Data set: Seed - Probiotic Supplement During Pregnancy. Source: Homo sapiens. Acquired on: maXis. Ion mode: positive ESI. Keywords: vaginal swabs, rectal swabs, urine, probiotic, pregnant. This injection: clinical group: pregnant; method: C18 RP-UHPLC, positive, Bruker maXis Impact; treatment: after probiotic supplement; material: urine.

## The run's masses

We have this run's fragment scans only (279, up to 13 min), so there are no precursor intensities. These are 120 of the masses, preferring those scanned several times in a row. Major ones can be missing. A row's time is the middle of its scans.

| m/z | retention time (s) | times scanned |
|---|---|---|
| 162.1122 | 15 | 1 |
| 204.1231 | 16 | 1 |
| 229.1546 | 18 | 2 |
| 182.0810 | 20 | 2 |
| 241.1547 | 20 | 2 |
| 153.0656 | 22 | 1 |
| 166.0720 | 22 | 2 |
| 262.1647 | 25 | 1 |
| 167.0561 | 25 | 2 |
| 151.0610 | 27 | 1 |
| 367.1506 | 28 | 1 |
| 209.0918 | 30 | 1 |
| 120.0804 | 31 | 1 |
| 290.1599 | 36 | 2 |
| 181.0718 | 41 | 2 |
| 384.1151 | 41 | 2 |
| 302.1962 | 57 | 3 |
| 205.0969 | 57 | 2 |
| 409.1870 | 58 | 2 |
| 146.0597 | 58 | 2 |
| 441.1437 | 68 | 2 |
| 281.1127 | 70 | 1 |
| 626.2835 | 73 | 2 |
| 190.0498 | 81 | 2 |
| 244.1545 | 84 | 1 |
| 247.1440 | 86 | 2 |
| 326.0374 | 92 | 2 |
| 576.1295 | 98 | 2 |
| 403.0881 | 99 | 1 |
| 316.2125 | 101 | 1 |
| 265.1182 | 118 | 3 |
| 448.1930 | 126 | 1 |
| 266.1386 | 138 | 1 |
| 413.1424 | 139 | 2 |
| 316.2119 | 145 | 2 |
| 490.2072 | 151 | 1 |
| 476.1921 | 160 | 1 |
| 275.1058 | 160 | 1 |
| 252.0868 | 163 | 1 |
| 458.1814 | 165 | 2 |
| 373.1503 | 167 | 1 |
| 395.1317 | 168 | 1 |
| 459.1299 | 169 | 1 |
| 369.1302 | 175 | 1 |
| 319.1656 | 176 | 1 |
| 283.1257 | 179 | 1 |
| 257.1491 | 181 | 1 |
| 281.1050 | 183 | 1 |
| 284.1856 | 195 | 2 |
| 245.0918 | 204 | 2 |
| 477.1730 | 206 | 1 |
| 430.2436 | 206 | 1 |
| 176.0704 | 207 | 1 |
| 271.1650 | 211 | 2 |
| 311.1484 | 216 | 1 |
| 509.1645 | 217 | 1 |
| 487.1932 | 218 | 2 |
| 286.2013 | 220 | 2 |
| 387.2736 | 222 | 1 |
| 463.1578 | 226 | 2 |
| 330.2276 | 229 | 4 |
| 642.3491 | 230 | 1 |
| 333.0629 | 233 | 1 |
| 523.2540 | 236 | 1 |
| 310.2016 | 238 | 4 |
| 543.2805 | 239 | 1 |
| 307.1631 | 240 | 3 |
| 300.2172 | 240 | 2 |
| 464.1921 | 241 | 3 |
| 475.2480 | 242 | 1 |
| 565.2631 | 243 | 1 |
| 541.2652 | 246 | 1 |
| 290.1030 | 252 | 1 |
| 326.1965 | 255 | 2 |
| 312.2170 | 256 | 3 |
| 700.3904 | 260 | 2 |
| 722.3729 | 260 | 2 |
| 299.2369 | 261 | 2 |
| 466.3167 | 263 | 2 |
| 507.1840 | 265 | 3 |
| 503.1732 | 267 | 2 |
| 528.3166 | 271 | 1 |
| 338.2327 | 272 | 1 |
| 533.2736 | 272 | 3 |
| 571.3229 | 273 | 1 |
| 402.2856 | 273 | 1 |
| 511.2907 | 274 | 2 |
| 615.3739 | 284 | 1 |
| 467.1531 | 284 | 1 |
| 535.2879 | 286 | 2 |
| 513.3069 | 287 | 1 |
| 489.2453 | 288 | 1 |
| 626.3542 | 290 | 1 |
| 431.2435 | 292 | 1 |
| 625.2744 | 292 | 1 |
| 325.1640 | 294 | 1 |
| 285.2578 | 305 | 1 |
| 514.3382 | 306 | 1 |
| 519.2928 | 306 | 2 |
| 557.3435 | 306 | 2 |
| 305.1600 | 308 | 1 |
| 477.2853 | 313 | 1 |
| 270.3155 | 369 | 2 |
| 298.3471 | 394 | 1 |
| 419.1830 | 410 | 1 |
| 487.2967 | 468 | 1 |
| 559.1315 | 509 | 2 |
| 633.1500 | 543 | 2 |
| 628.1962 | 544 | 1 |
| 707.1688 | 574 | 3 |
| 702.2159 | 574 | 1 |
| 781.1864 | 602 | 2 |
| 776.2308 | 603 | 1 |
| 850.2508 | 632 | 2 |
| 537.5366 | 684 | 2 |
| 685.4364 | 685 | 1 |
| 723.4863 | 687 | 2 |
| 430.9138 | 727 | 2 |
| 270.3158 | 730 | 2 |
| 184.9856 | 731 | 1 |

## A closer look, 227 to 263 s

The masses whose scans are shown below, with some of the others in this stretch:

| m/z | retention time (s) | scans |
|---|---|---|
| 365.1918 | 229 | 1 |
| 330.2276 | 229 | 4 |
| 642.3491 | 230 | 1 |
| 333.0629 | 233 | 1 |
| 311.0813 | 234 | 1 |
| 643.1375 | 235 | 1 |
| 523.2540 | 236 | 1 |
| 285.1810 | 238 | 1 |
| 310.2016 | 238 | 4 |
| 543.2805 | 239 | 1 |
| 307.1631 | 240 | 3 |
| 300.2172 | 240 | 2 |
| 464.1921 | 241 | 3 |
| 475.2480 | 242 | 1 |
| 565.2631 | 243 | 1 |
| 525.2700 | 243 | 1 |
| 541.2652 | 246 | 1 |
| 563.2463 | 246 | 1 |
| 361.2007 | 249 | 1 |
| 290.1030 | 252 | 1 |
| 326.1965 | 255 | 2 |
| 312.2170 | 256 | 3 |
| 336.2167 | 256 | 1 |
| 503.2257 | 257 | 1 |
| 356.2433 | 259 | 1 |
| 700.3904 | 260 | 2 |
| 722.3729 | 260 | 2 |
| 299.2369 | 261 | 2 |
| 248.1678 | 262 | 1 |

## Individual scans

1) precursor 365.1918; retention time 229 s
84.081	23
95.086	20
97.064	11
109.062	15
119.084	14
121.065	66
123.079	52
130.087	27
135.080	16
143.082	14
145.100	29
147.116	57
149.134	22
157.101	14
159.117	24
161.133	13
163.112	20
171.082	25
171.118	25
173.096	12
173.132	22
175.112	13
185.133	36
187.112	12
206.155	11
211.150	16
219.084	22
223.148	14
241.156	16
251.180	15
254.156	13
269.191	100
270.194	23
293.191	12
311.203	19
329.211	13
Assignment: Tentative composition C16H33N2O3S2+. Estimated probability 0.58.
Possible structures for C16H32N2O3S2 [M+H]+ (probability): CSCCC(CCCCC(=O)NCCCCC(N)C(=O)O)SC (in silico), p=12% | other, p=88%
Fragment ions: 254.156 = C14H24NOS+ | 187.112 = C13H15O+ | 175.112 = C12H15O+ | 173.132 = C13H17+ | 173.096 = C12H13O+ | 163.112 = C11H15O+ | 161.133 = C12H17+ | 159.117 = C12H15+ | 157.101 = C12H13+ | 147.116 = C11H15+ | 145.100 = C11H13+ | 135.080 = C9H11O+ | 130.087 = C6H12NO2+ | 123.079 = C8H11O+ | 121.065 = C8H9O+ | 97.064 = C6H9O+ | 95.086 = C7H11+ | 84.081 = C5H10N+

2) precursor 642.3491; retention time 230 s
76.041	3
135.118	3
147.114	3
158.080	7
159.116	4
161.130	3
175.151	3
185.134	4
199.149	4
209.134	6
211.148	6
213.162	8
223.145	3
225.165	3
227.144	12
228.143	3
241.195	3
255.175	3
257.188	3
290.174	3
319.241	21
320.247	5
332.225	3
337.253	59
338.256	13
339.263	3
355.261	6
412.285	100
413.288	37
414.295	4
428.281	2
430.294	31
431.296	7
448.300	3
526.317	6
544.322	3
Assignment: Tentatively CC(CCC(=O)NCC(=O)O)C1CCC2C3C(O)CC4CC(OC5OC(C(=O)O)C(O)C(O)C5O)CCC4(C)C3CC(O)C12C or a related isomer (C32H51NO12, [M+H]+). Estimated probability 0.52. Class: Steroids and steroid derivatives.
Possible structures for C32H51NO12 [M+H]+ (probability): CC(CCC(=O)NCC(=O)O)C1CCC2C3C(O)CC4CC(OC5OC(C(=O)O)C(O)C(O)C5O)CCC4(C)C3CC(O)C12C, p=41% | CC(CCC(=O)NCC(=O)O)C1CCC2C3C(O)CC4CC(O)CCC4(C)C3CC(OC3OC(C(=O)O)C(O)C(O)C3O)C12C (in silico), p=4% | CC(CCC(=O)NCC(=O)O)C1CCC2C3CCC4CC(OC5OC(C(=O)O)C(O)C(O)C5O)CC(O)C4(C)C3CC(O)C12C, p=4% | other, p=51%
Fragment ions: 526.317 = C31H44NO6+ | 430.294 = C26H40NO4+ | 412.285 = C26H38NO3+ | 355.261 = C24H35O2+ | 337.253 = C24H33O+ | 319.241 = C24H31+ | 213.162 = C16H21+ | 211.148 = C16H19+ | 159.116 = C12H15+ | 158.080 = C7H12NO3+

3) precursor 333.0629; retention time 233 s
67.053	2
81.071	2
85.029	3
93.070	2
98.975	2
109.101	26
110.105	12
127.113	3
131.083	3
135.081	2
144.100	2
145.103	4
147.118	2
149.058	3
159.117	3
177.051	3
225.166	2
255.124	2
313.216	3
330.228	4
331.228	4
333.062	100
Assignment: The ion is C12H14N4NaO4S+. Another ion of the same compound would help confirm this.

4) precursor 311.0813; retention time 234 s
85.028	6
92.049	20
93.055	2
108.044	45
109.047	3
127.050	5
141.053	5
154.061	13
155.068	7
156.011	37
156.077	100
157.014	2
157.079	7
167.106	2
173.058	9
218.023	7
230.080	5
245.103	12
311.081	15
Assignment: [M+H]+ of C12H14N4O4S, probably Sulfadimethoxine, COc1cc(NS(=O)(=O)c2ccc(N)cc2)nc(OC)n1. Estimated probability 0.79.
Possible structures for C12H14N4O4S [M+H]+ (probability): Sulfadimethoxine, COc1cc(NS(=O)(=O)c2ccc(N)cc2)nc(OC)n1, p=79% | sulphamoprine, COc1cc(OC)nc(NS(=O)(=O)c2ccc(N)cc2)n1, p=9% | Sulfadoxine, COc1ncnc(NS(=O)(=O)c2ccc(N)cc2)c1OC, p=5% | other, p=7%
Fragment ions: 311.081 = C12H15N4O4S+ precursor | 245.103 = C12H13N4O2+ | 218.023 = C6H8N3O4S+ from *S(=O)(=O)Nc1cc(OC)nc(OC)n1 | 156.077 = C6H10N3O2+ from *Nc1cc(OC)nc(OC)n1 | 156.011 = C6H6NO2S+ from *S(=O)(=O)c1ccc(N)cc1 | 154.061 = C6H8N3O2+ from *Nc1cc(OC)nc(OC)n1 | 127.050 = C5H7N2O2+ | 108.044 = C6H6NO+ | 92.049 = C6H6N+ from *c1ccc(N)cc1 | 85.028 = C4H5O2+

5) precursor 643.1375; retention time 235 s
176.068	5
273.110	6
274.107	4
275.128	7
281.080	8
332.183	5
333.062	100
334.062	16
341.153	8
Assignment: Comes out with scan 4, and the two masses fit one molecule, C12H14N4O4S, as [M+H]+ there and [2M+Na]+ here. That would make the ion C24H28N8NaO8S2+.

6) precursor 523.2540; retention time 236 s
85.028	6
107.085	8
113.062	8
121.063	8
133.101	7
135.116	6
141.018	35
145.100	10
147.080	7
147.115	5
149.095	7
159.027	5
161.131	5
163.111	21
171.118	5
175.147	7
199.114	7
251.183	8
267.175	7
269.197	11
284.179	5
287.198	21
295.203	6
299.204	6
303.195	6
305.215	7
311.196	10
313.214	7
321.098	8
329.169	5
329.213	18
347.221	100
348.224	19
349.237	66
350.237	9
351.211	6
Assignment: Tentative composition C25H40NaO10+. A better scan would help confirm this. Estimated probability 0.51.
Fragment ions: 349.237 = C21H33O4+ | 347.221 = C21H31O4+ | 313.214 = C19H30NaO2+ | 303.195 = C19H27O3+ | 295.203 = C19H28NaO+ | 287.198 = C17H28NaO2+ | 267.175 = C19H23O+ | 175.147 = C13H19+ | 163.111 = C11H15O+ | 161.131 = C12H17+ | 159.027 = C4H8NaO5+ | 149.095 = C10H13O+ | 147.080 = C10H11O+ | 145.100 = C11H13+ | 141.018 = C6H5O4+ | 135.116 = C10H15+ | 133.101 = C10H13+ | 107.085 = C8H11+ | 85.028 = C4H5O2+

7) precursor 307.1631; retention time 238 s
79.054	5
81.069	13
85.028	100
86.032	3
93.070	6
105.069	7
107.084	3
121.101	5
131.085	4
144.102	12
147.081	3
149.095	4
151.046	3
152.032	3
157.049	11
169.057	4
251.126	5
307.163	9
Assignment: Tentative composition C14H24N2NaO4+. Another ion of the same compound would help confirm this. Estimated probability 0.81.
Fragment ions: 307.163 = C14H24N2NaO4+ precursor | 251.126 = C14H19O4+ | 157.049 = C7H9O4+ | 149.095 = C10H13O+ | 144.102 = C7H14NO2+ | 131.085 = C10H11+ | 121.101 = C9H13+ | 105.069 = C8H9+ | 93.070 = C7H9+ | 85.028 = C4H5O2+ | 81.069 = C6H9+ | 79.054 = C6H7+

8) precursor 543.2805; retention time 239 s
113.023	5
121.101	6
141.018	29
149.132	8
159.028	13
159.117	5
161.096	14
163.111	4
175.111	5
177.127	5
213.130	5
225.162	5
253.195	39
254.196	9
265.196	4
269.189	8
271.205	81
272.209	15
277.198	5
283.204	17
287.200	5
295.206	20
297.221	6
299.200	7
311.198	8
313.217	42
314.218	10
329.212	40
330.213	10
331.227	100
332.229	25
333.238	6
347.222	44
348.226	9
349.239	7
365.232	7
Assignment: Ion C27H43O11+, likely [M+H]+ of C27H42O11; structure open. Estimated probability 0.93.
Possible structures for C27H42O11 [M+H]+ (probability): CC12CCC(OC3OC(C(=O)O)C(O)C(O)C3O)CC1CCC1C2C(=O)CC2(C)C1CCC2(O)C(O)CO, p=23% | Cortolone-3-glucuronide, CC12CC(OC3OC(C(=O)O)C(O)C(O)C3O)CCC1CCC1C2C(=O)CC2(C)C1CCC2(O)C(O)CO, p=13% | CC12CCC(O)CC1CCC1C2C(O)CC2(C)C1CCC2(O)C(=O)COC1OC(C(=O)O)C(O)C(O)C1O, p=5% | other, p=59%
Fragment ions: 365.232 = C21H33O5+ | 347.222 = C21H31O4+ | 331.227 = C21H31O3+ | 329.212 = C21H29O3+ | 313.217 = C21H29O2+ | 299.200 = C20H27O2+ | 297.221 = C21H29O+ | 295.206 = C21H27O+ | 287.200 = C19H27O2+ | 283.204 = C20H27O+ | 271.205 = C19H27O+ | 269.189 = C19H25O+ | 265.196 = C20H25+ | 253.195 = C19H25+ | 225.162 = C17H21+ | 177.127 = C12H17O+ | 175.111 = C12H15O+ | 163.111 = C11H15O+ | 161.096 = C11H13O+ | 159.028 = C6H7O5+ | 149.132 = C11H17+ | 141.018 = C6H5O4+ | 121.101 = C9H13+ | 113.023 = C5H5O3+

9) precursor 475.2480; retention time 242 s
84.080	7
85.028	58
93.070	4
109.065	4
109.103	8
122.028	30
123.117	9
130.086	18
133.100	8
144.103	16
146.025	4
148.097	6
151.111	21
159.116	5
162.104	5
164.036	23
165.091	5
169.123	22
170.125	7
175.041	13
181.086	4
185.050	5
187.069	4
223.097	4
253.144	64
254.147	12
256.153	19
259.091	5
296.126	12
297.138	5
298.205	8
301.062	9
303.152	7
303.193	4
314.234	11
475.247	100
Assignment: Ion C22H39N2O7S+, likely [M+H]+ of C22H38N2O7S; structure open. Estimated probability 0.79.
Possible structures for C22H38N2O7S [M+H]+ (probability): CCCCCC=CC(CC(=O)OC(CC(=O)[O-])C[N+](C)(C)C)SCC(NC(C)=O)C(=O)O (in silico), p=17% | other, p=83%
Fragment ions: 475.247 = C22H39N2O7S+ precursor | 314.234 = C20H30N2O+• | 303.193 = C19H27O3+ | 301.062 = C12H15NO6S+• | 259.091 = C10H15N2O6+ | 256.153 = C13H22NO4+ | 253.144 = C14H21O4+ | 181.086 = C10H13O3+ | 169.123 = C10H17O2+ | 165.091 = C10H13O2+ | 159.116 = C12H15+ | 151.111 = C10H15O+ | 148.097 = C6H14NO3+ | 133.100 = C10H13+ | 130.086 = C6H12NO2+ | 123.117 = C9H15+ | 109.065 = C7H9O+ | 93.070 = C7H9+ | 85.028 = C4H5O2+ | 84.080 = C5H10N+

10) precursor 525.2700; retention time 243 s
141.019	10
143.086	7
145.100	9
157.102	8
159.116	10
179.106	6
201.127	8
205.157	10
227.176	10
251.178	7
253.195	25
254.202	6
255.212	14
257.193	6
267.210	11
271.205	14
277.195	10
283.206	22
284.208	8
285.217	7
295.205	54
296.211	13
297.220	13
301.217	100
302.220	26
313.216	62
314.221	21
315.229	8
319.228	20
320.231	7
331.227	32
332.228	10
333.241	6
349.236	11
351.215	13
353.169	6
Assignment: Ion C27H41O10+, likely [M+H]+ of C27H40O10; structure open. Estimated probability 0.78. Class: Steroids and steroid derivatives.
Possible structures for C27H40O10 [M+H]+ (probability): CC12CC(=O)C3C(CCC4CC(O)CCC43C)C1CCC2C(=O)COC1OC(C(=O)O)C(O)C(O)C1O, p=8% | CC12CC(=O)C3C(CCC4CC(OC5OC(C(=O)O)C(O)C(O)C5O)CCC43C)C1CCC2C(=O)CO, p=7% | CC12CCC(=O)CC1CCC1C2CCC2(C)C1CCC2(O)C(=O)COC1OC(C(=O)O)C(O)C(O)C1O (in silico), p=3% | other, p=82%
Fragment ions: 351.215 = C20H31O5+ | 349.236 = C21H33O4+ | 333.241 = C21H33O3+ | 331.227 = C21H31O3+ | 313.216 = C21H29O2+ | 301.217 = C20H29O2+ | 297.220 = C21H29O+ | 296.211 = C21H28O+• | 295.205 = C21H27O+ | 283.206 = C20H27O+ | 277.195 = C21H25+ | 271.205 = C19H27O+ | 267.210 = C20H27+ | 253.195 = C19H25+ | 205.157 = C14H21O+ | 201.127 = C14H17O+ | 179.106 = C11H15O2+ | 159.116 = C12H15+ | 157.102 = C12H13+ | 145.100 = C11H13+ | 143.086 = C11H11+

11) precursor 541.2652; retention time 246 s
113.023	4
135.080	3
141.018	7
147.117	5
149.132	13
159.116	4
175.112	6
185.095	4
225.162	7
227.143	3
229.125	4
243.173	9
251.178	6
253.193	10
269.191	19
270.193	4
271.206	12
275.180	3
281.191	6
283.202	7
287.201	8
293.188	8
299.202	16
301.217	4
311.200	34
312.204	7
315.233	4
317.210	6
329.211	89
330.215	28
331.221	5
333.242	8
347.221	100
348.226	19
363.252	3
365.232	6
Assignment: Tentatively CC12CCC(OC3OC(C(=O)O)C(O)C(O)C3O)CC1CCC1C2C(=O)CC2(C)C1CCC2(O)C(=O)CO or a related isomer (C27H40O11, [M+H]+). Estimated probability 0.51.
Possible structures for C27H40O11 [M+H]+ (probability): CC12CCC(OC3OC(C(=O)O)C(O)C(O)C3O)CC1CCC1C2C(=O)CC2(C)C1CCC2(O)C(=O)CO, p=33% | CC12CCC(O)CC1CCC1C2C(=O)CC2(C)C1CCC2(O)C(=O)COC1OC(C(=O)O)C(O)C(O)C1O, p=23% | other, p=44%
Fragment ions: 365.232 = C21H33O5+ | 347.221 = C21H31O4+ | 333.242 = C21H33O3+ | 329.211 = C21H29O3+ | 317.210 = C20H29O3+ | 311.200 = C21H27O2+ | 287.201 = C19H27O2+ | 271.206 = C19H27O+ | 269.191 = C19H25O+ | 251.178 = C19H23+ | 243.173 = C17H23O+ | 149.132 = C11H17+ | 147.117 = C11H15+ | 141.018 = C6H5O4+ | 113.023 = C5H5O3+

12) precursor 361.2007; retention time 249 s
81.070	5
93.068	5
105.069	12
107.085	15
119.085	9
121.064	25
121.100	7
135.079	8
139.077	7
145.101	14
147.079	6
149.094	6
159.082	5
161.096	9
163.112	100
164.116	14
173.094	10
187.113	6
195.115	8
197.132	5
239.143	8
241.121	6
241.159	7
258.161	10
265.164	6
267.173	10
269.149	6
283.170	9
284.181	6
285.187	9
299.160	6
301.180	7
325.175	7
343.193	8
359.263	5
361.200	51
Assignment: Formula C21H28O5, ion [M+H]+. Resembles Cortisone (C1CC2C(C(=O)CC3(C)C2CCC3(O)C(=O)CO)C2(C)CCC(=O)C=C12) but not peak for peak; possibly an isomer.
Fragment ions: 361.200 = C21H29O5+ precursor | 301.180 = C19H25O3+ | 267.173 = C19H23O+ | 241.121 = C16H17O2+ | 239.143 = C17H19O+ | 163.112 = C11H15O+ | 161.096 = C11H13O+ | 145.101 = C11H13+ | 121.100 = C9H13+ | 121.064 = C8H9O+ | 119.085 = C9H11+ | 107.085 = C8H11+ | 105.069 = C8H9+ | 81.070 = C6H9+

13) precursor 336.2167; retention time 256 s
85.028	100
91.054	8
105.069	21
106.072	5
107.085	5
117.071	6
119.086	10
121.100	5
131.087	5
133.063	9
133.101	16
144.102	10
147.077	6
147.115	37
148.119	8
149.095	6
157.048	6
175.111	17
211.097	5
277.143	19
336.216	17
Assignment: The ion is C19H30NO4+. Estimated probability 1.00.
Fragment ions: 336.216 = C19H30NO4+ precursor | 277.143 = C16H21O4+ | 175.111 = C12H15O+ | 149.095 = C10H13O+ | 144.102 = C7H14NO2+ | 133.101 = C10H13+ | 119.086 = C9H11+ | 107.085 = C8H11+ | 105.069 = C8H9+ | 91.054 = C7H7+ | 85.028 = C4H5O2+

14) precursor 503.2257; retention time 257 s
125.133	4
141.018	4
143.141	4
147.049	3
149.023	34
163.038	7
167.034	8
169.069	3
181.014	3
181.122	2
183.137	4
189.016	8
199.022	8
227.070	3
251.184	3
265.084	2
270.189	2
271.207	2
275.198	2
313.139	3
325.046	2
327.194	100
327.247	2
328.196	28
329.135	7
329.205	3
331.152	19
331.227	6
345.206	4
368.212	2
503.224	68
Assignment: Tentative composition C25H36NaO9+. Another ion of the same compound would help confirm this. Estimated probability 0.52.
Fragment ions: 503.224 = C25H36NaO9+ precursor | 345.206 = C21H29O4+ | 331.227 = C21H31O3+ | 329.135 = C17H22NaO5+ | 327.194 = C21H27O3+ | 199.022 = C8H7O6+ | 189.016 = C8H6NaO4+ | 167.034 = C8H7O4+ | 163.038 = C9H7O3+ | 149.023 = C8H5O3+

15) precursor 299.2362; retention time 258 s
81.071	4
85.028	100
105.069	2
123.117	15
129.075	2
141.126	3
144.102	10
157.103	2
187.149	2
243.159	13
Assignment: The ion is C21H31O+. A better scan would help confirm this. Much of the strong signal is not assigned to this ion.

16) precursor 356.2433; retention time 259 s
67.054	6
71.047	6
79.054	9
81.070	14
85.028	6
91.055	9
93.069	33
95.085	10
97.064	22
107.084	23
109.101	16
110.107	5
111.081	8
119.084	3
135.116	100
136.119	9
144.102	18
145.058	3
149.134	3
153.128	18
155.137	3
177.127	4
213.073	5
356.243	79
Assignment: Ion C19H34NO5+, likely [M+H]+ of C19H33NO5; structure open. Estimated probability 0.71.
Fragment ions: 356.243 = C19H34NO5+ precursor | 177.127 = C12H17O+ | 153.128 = C10H17O+ | 144.102 = C7H14NO2+ | 135.116 = C10H15+ | 111.081 = C7H11O+ | 109.101 = C8H13+ | 107.084 = C8H11+ | 97.064 = C6H9O+ | 95.085 = C7H11+ | 93.069 = C7H9+ | 91.055 = C7H7+ | 85.028 = C4H5O2+ | 81.070 = C6H9+ | 79.054 = C6H7+ | 67.054 = C5H7+

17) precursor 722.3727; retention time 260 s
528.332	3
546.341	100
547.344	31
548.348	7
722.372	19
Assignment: Ion C35H57NNaO13+, likely [M+Na]+ of C35H57NO13; structure open. Another ion of the same compound would help confirm this. Estimated probability 0.85.

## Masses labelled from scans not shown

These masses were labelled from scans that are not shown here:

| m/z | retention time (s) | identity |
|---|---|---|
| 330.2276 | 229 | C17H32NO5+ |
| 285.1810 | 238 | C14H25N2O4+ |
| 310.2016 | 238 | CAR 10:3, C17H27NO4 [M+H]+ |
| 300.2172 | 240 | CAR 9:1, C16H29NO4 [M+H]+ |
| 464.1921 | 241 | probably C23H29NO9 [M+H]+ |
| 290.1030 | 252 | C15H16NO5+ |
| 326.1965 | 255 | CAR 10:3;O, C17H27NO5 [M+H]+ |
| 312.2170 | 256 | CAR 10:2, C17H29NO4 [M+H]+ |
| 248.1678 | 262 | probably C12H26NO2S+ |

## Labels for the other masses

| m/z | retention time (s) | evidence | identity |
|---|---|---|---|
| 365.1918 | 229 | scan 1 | tentatively C16H33N2O3S2+ |
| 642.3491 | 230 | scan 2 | tentatively CC(CCC(=O)NCC(=O)O)C1CCC2C3C(O)CC4CC(OC5OC(C(=O)O)C(O)C(O)C5O)CCC4(C)C3CC(O)C12C or an isomer, C32H51NO12 [M+H]+ |
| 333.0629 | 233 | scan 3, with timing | probably [M+Na]+ of the molecule that gives 311.0813 (likely Sulfadimethoxine), often an added standard |
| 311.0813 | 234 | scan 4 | likely Sulfadimethoxine, C12H14N4O4S [M+H]+, often an added standard |
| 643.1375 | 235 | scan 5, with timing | probably [2M+Na]+ of the molecule that gives 311.0813 (likely Sulfadimethoxine), often an added standard |
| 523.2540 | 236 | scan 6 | tentatively C25H40NaO10+ |
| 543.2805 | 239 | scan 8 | probably C27H42O11 [M+H]+ |
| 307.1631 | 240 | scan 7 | tentatively C14H24N2NaO4+ |
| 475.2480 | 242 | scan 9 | probably C22H38N2O7S [M+H]+ |
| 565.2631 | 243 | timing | probably [M+Na]+ of the molecule that gives 543.2805 (C27H42O11) |
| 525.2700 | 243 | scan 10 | probably C27H40O10 [M+H]+ |
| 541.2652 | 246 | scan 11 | tentatively CC12CCC(OC3OC(C(=O)O)C(O)C(O)C3O)CC1CCC1C2C(=O)CC2(C)C1CCC2(O)C(=O)CO or an isomer, C27H40O11 [M+H]+ |
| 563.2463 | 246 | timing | probably [M+Na]+ of the molecule that gives 541.2652 (C27H40O11) |
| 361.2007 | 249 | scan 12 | tentatively Cortisone or an isomer, C21H28O5 [M+H]+ |
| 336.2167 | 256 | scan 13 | C19H30NO4+ |
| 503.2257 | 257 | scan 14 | tentatively C25H36NaO9+ |
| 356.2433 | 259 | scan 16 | probably C19H33NO5 [M+H]+ |
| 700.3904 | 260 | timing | probably [M+H]+ of the molecule that gives 722.3729 (C35H57NO13) |
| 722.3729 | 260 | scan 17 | probably C35H57NO13 [M+Na]+ |
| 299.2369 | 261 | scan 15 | probably C21H31O+ (the spectrum may be mixed) |

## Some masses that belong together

- At 234 s, 3 masses probably come from one molecule, likely Sulfadimethoxine (C12H14N4O4S), often an added standard: 311.0813 [M+H]+, 333.0629 [M+Na]+ and 643.1375 [2M+Na]+.
- At 239 s, 2 masses probably come from one molecule, C27H42O11: 543.2805 [M+H]+ and 565.2631 [M+Na]+.
- At 246 s, 2 masses probably come from one molecule, tentatively CC12CCC(OC3OC(C(=O)O)C(O)C(O)C3O)CC1CCC1C2C(=O)CC2(C)C1CCC2(O)C(=O)CO or an isomer (C27H40O11): 541.2652 [M+H]+ and 563.2463 [M+Na]+.
- At 260 s, 2 masses probably come from one molecule, C35H57NO13: 722.3729 [M+Na]+ and 700.3904 [M+H]+.